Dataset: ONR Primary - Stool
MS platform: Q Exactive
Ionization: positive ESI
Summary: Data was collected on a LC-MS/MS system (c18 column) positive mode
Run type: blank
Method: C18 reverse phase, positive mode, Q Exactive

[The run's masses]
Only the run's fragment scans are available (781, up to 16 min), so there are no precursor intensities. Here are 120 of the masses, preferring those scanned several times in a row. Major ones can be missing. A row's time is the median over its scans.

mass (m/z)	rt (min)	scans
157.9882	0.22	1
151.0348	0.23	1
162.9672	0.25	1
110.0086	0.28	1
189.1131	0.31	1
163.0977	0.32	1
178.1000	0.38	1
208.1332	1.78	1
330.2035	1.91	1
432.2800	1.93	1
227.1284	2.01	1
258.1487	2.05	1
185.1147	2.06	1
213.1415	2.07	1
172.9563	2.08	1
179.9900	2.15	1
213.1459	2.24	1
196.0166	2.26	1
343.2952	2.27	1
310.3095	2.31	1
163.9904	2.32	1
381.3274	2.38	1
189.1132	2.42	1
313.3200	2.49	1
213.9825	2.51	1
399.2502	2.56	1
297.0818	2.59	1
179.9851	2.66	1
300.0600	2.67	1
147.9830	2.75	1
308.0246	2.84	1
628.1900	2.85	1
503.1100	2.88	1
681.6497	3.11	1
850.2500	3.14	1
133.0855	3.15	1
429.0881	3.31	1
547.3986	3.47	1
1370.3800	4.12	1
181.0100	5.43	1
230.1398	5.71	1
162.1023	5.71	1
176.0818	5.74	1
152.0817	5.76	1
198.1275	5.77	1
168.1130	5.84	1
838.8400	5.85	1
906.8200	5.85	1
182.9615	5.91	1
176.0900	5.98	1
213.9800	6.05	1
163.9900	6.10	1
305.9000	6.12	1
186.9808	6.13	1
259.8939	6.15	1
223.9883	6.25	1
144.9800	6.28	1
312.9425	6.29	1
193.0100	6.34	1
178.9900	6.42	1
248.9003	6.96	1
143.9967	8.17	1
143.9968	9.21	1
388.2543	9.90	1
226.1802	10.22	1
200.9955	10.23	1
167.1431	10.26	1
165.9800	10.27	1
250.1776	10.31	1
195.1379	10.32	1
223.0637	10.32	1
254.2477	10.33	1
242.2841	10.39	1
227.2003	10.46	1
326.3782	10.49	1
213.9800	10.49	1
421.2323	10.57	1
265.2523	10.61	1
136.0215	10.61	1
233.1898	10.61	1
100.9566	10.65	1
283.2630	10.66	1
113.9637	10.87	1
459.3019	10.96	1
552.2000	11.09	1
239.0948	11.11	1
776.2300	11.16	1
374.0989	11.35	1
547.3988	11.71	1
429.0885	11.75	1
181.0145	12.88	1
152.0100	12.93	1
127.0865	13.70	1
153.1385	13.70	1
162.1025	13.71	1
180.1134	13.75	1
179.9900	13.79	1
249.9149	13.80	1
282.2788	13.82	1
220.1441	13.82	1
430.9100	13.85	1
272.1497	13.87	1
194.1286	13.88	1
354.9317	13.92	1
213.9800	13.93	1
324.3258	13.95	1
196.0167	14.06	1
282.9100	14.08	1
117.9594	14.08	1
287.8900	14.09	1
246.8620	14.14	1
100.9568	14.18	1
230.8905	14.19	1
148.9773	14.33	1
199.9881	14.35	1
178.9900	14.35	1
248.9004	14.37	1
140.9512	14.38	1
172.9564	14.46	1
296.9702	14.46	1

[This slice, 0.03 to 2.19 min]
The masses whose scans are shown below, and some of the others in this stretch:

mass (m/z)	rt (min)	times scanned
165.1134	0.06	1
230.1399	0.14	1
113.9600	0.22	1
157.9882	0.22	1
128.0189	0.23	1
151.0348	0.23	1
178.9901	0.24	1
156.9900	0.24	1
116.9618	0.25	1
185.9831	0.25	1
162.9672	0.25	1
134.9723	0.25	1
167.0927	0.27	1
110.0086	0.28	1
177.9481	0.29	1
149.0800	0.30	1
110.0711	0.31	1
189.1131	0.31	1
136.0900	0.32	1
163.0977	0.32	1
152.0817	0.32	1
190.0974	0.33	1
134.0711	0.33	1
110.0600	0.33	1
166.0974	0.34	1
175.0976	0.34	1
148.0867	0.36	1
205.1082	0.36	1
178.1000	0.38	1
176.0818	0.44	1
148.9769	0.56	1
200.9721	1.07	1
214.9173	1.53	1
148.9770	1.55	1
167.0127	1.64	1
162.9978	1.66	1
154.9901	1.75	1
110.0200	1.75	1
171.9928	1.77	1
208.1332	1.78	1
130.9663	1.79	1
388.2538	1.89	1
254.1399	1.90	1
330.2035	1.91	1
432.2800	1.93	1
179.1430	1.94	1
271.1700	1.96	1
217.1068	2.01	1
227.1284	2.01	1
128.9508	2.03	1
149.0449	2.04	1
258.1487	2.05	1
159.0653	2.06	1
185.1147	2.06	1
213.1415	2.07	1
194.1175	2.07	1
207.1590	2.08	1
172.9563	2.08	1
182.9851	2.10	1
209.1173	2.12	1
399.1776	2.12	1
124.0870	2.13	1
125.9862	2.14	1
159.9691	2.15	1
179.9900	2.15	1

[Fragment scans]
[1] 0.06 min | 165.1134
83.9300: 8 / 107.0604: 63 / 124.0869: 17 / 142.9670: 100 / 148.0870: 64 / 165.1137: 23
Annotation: Ion C8H13N4+, likely [M+H]+ of C8H12N4; structure open. (p = 0.82).
Possible structures for C8H12N4 [M+H]+ (probability):
5-ethanimidoyl-2,6-dimethylpyrimidin-4-amine, CC(=N)c1c(C)nc(C)nc1N (0.15)
something else (0.85)
Peaks:
165.1137 = precursor
148.0870 = C8H10N3+ (loss of NH3)
124.0869 = C6H10N3+ (loss of C2H3N)
107.0604 = C6H7N2+ (loss of C2H6N2)

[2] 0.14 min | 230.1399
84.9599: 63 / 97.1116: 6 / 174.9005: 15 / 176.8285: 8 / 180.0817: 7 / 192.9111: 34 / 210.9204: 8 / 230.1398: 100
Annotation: Likely inorganic or metal-containing ion. (p = 0.80)

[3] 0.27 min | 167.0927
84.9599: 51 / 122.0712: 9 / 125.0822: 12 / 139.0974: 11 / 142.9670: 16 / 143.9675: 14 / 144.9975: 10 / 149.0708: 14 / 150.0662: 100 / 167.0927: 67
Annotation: Ion C7H11N4O+, likely [M+H]+ of C7H10N4O; structure open. (p = 0.95).
Peaks:
167.0927 = precursor
150.0662 = C7H8N3O+ (loss of NH3)
139.0974 = C6H11N4+ (loss of CO)
125.0822 = C5H9N4+ (loss of C2H2O)
122.0712 = C6H8N3+ (loss of CH3NO)

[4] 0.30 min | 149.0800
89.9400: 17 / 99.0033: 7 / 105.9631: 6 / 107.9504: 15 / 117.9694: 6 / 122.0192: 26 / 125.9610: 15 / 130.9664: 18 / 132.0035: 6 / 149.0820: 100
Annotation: No confident match or formula.

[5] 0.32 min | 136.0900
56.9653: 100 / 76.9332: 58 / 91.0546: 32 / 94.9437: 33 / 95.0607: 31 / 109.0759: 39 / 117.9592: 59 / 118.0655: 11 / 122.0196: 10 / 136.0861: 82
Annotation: Unassigned.

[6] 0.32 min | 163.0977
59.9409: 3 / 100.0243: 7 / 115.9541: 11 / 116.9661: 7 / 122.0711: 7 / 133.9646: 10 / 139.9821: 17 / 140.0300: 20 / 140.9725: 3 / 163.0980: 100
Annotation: Best ion formula, uncertain: C8H11N4+. Possibly formed in the source.

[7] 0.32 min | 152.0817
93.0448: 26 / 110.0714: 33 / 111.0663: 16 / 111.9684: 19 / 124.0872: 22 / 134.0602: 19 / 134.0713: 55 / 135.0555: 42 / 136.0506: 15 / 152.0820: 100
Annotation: Ion C7H10N3O+, likely [M+H]+ of C7H9N3O; structure open. (p = 0.88).
Possible structures for C7H9N3O [M+H]+ (probability):
4-methyl-3,5,6,7-tetrahydropyrrolo[2,3-d]pyrimidin-2-one, Cc1[nH]c(=O)nc2c1CCN2 (0.15)
1-(2-amino-4-methylpyrimidin-5-yl)ethanone, CC(=O)c1cnc(N)nc1C (0.07)
Nc1cccc(N)c1NC=O (in silico) (0.03)
something else (0.75)
Peaks:
152.0820 = precursor
136.0506 = C6H6N3O+ (loss of CH4)
135.0555 = C7H7N2O+ (loss of NH3)
134.0713 = C7H8N3+ (loss of H2O)
124.0872 = C6H10N3+ (loss of CO)
110.0714 = C5H8N3+ (loss of C2H2O)
93.0448 = C5H5N2+ (loss of C2H5NO)

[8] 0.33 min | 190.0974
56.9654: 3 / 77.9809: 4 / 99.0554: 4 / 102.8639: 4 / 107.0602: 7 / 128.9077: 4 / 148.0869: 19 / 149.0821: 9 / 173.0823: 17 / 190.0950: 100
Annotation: Neutral losses: C2H2O to 148.0869.

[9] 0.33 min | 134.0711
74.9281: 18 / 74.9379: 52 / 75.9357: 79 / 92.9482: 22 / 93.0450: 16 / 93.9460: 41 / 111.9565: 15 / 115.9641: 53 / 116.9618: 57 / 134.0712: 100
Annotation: Composition C7H8N3+; not identified further. Another ion of the same compound would help confirm this. Some main peaks are unassigned, so the spectrum may be mixed.

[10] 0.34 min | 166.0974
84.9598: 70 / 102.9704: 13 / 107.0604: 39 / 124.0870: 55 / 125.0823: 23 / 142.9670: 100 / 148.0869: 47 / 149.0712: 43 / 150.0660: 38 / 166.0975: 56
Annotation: Best ion formula, uncertain: C8H12N3O+. This spectrum alone may not be enough to confirm it. (p = 0.82).
Peaks:
166.0975 = precursor
150.0660 = C7H8N3O+ (loss of CH4)
149.0712 = C8H9N2O+ (loss of NH3)
148.0869 = C8H10N3+ (loss of H2O)
124.0870 = C6H10N3+ (loss of C2H2O)
107.0604 = C6H7N2+ (loss of C2H5NO)

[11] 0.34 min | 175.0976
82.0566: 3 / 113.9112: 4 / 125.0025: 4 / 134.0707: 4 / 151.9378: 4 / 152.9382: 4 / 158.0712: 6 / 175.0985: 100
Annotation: Best ion formula, uncertain: C9H11N4+.

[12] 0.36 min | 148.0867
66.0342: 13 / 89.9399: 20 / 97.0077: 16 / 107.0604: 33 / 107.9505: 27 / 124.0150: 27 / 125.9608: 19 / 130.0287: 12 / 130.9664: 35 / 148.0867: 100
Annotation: Composition C8H10N3+; not identified further. Possibly formed in the source.

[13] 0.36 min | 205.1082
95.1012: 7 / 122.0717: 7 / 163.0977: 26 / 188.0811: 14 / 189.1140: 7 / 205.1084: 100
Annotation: Best ion formula, uncertain: C10H13N4O+. (p = 0.89).
Peaks:
205.1084 = precursor
188.0811 = C10H10N3O+ (loss of NH3)
163.0977 = C8H11N4+ (loss of C2H2O)
122.0717 = C6H8N3+ (loss of C4H5NO)

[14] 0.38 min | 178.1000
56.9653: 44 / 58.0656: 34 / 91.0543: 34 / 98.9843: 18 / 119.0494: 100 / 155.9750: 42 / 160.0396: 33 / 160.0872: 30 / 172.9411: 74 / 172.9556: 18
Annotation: Not annotated.

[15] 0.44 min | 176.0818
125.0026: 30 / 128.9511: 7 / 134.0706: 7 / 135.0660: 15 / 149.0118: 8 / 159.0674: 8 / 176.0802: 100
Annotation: Neutral losses: C2H2O to 134.0706.

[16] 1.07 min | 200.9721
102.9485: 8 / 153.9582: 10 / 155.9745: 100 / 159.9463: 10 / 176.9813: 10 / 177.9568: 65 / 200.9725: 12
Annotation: Likely inorganic or metal-containing ion. (p = 0.80)

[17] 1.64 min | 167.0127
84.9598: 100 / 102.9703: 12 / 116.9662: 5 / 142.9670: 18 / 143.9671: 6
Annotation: Likely inorganic or metal-containing ion. (p = 0.80)

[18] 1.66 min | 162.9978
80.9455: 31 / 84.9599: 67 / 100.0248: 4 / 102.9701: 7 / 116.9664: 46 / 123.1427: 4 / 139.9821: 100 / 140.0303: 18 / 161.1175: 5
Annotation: Likely inorganic or metal-containing ion. (p = 0.80)

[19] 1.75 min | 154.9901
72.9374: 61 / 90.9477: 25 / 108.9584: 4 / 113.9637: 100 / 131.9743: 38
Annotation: Likely inorganic or metal-containing ion. (p = 0.80)

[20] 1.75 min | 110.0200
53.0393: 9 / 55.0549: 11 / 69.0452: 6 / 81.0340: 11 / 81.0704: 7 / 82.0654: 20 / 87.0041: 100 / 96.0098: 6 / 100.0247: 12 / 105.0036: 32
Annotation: Likely inorganic or metal-containing ion. A better scan would help confirm this. (p = 0.90)

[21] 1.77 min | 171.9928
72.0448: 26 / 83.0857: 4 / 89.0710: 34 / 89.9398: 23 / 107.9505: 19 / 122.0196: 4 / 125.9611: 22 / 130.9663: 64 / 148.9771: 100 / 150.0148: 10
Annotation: Likely inorganic or metal-containing ion. (p = 0.80)

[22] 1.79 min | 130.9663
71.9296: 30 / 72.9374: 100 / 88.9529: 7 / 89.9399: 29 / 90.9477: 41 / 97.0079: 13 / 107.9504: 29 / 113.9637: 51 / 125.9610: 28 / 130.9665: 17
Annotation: Likely inorganic or metal-containing ion. (p = 0.80)

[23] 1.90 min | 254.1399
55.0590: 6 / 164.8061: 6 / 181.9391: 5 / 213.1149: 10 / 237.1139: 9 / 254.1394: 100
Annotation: Composition C14H16N5+; not identified further. A better scan would help confirm this.

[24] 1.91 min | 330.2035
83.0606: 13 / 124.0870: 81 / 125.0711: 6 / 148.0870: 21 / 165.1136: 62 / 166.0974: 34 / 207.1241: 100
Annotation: Not annotated.

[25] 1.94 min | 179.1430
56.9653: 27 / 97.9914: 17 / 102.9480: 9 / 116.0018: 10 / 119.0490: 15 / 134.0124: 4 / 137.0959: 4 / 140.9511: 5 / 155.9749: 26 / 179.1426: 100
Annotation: Best ion formula, uncertain: C12H19O+. This spectrum alone may not be enough to confirm it.

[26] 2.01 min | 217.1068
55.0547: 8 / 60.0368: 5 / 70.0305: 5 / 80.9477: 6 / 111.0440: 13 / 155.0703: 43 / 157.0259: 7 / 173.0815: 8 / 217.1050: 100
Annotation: Neutral losses: C6H10O5 to 55.0547.

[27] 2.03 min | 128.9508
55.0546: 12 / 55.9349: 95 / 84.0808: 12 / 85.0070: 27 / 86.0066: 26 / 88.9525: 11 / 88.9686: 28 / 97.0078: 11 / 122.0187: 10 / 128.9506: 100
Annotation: Likely inorganic or metal-containing ion. (p = 0.80)

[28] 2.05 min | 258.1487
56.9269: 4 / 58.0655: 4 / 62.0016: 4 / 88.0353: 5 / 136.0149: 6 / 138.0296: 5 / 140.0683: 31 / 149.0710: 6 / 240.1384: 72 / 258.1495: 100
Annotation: Best ion formula, uncertain: C16H20NO2+. (p = 0.80).
Possible structures for C16H19NO2 [M+H]+ (probability):
CC1OC(=O)C2CCC3c4ccccc4CCN3C12 (0.12)
something else (0.88)
Peaks:
258.1495 = precursor
240.1384 = C16H18NO+ (loss of H2O)
62.0016 = C4N+
58.0655 = C3H8N+

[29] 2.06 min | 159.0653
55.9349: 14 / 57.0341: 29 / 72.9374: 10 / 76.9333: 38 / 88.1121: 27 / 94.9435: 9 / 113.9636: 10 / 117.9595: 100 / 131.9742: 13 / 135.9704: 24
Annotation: Ion C7H11O4+, likely [M+H]+ of C7H10O4; structure open.

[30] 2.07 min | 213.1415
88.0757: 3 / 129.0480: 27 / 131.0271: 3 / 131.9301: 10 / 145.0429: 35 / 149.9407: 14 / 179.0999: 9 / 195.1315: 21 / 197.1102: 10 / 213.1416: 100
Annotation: Neutral losses: H2O to 195.1315.

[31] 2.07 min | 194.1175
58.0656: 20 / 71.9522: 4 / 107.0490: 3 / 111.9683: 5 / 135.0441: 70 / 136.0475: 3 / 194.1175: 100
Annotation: Tentatively (4-carboxyphenyl)methyl-trimethylazanium, C[N+](C)(C)Cc1ccc(C(=O)O)cc1 or a related isomer (C11H16NO2, [M]+). (p = 0.51).
Possible structures for C11H16NO2 [M]+ (probability):
(4-carboxyphenyl)methyl-trimethylazanium, C[N+](C)(C)Cc1ccc(C(=O)O)cc1 (0.29)
(3-carboxyphenyl)methyl-trimethylazanium, C[N+](C)(C)Cc1cccc(C(=O)O)c1 (0.03)
something else (0.68)
Peaks:
194.1175 = precursor
135.0441 = C8H7O2+ (loss of C3H9N)
107.0490 = C7H7O+ (loss of C4H9NO)
58.0656 = C3H8N+

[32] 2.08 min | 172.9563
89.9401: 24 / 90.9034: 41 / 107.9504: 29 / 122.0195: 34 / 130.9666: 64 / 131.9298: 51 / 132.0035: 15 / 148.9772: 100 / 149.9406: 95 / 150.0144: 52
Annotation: Likely inorganic or metal-containing ion. (p = 0.80)

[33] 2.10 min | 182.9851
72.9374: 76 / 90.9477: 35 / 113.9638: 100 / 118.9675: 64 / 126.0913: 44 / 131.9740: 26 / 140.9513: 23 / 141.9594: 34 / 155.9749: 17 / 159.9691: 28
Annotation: Likely inorganic or metal-containing ion. (p = 0.80)

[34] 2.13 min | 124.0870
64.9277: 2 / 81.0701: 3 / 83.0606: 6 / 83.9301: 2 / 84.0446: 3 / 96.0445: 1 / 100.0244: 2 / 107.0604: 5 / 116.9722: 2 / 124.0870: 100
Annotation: Composition C6H10N3+; not identified further. A better scan would help confirm this.

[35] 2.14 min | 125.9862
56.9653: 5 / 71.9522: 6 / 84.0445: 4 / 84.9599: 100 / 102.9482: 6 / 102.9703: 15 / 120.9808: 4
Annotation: Likely inorganic or metal-containing ion. (p = 0.80)

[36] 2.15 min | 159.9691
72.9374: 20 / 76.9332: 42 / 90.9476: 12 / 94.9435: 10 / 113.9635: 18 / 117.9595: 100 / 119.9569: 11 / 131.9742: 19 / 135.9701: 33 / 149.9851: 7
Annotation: Likely inorganic or metal-containing ion. (p = 0.80)

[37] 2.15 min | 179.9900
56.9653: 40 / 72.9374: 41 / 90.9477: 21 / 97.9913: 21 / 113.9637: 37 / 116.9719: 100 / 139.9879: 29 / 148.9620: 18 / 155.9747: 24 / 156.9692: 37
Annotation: Likely inorganic or metal-containing ion. (p = 0.80)

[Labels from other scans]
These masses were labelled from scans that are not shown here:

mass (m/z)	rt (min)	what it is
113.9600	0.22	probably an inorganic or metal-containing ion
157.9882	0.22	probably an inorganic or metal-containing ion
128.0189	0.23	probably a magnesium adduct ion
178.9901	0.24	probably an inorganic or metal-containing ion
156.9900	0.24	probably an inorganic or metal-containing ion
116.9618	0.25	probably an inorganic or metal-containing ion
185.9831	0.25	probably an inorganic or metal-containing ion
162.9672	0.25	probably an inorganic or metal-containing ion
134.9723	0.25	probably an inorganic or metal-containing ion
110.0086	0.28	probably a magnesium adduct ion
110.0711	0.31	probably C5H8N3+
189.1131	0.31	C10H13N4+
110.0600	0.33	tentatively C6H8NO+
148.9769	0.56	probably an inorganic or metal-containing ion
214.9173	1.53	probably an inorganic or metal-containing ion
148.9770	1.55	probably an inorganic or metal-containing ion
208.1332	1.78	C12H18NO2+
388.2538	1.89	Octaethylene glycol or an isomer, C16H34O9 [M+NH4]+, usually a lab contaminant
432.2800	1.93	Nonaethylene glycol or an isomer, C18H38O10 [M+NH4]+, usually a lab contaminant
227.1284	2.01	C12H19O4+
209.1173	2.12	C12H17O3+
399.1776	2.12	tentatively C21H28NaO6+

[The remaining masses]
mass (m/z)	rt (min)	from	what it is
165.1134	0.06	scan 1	probably C8H12N4 [M+H]+
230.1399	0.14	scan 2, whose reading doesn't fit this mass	unlabelled
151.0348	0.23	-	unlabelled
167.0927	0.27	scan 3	probably C7H10N4O [M+H]+
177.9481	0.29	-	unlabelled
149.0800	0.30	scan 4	unlabelled
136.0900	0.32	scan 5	unlabelled
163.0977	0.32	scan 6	tentatively C8H11N4+
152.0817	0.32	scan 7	probably C7H9N3O [M+H]+
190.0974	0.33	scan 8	unlabelled
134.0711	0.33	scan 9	probably C7H8N3+ (the spectrum may be mixed)
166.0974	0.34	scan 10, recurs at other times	tentatively C8H12N3O+ (perhaps background, or a peak's tail)
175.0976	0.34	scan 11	tentatively C9H11N4+
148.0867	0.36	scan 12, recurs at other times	probably C8H10N3+ (perhaps background, or a peak's tail)
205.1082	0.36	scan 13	tentatively C10H13N4O+
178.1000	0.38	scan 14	unlabelled
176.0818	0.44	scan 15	unlabelled
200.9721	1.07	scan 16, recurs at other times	probably an inorganic or metal-containing ion (perhaps background, or a peak's tail)
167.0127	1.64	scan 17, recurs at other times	probably an inorganic or metal-containing ion (perhaps background, or a peak's tail)
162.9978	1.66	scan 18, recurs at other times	probably an inorganic or metal-containing ion (perhaps background, or a peak's tail)
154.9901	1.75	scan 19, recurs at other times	probably an inorganic or metal-containing ion (perhaps background, or a peak's tail)
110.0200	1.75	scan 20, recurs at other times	probably an inorganic or metal-containing ion (perhaps background, or a peak's tail)
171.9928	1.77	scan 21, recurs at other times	probably an inorganic or metal-containing ion (perhaps background, or a peak's tail)
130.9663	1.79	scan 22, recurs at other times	probably an inorganic or metal-containing ion (perhaps background, or a peak's tail)
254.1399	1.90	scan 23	probably C14H16N5+
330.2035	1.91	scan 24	unlabelled
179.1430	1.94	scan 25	tentatively C12H19O+
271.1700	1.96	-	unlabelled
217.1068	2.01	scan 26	unlabelled
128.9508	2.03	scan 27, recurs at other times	probably an inorganic or metal-containing ion (perhaps background, or a peak's tail)
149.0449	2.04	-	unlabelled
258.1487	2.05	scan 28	tentatively C16H20NO2+
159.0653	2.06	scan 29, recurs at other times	probably C7H10O4 [M+H]+ (perhaps background, or a peak's tail)
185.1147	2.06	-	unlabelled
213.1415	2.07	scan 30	unlabelled
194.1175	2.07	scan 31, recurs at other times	tentatively (4-carboxyphenyl)methyl-trimethylazanium or an isomer, C11H16NO2 [M]+, usually a lab contaminant (perhaps background, or a peak's tail)
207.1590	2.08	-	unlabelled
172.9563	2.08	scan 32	probably an inorganic or metal-containing ion
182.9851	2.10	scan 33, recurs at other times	probably an inorganic or metal-containing ion (perhaps background, or a peak's tail)
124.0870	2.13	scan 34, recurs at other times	probably C6H10N3+ (perhaps background, or a peak's tail)
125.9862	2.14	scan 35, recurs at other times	probably an inorganic or metal-containing ion (perhaps background, or a peak's tail)
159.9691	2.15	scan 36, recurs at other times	probably an inorganic or metal-containing ion (perhaps background, or a peak's tail)
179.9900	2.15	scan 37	probably an inorganic or metal-containing ion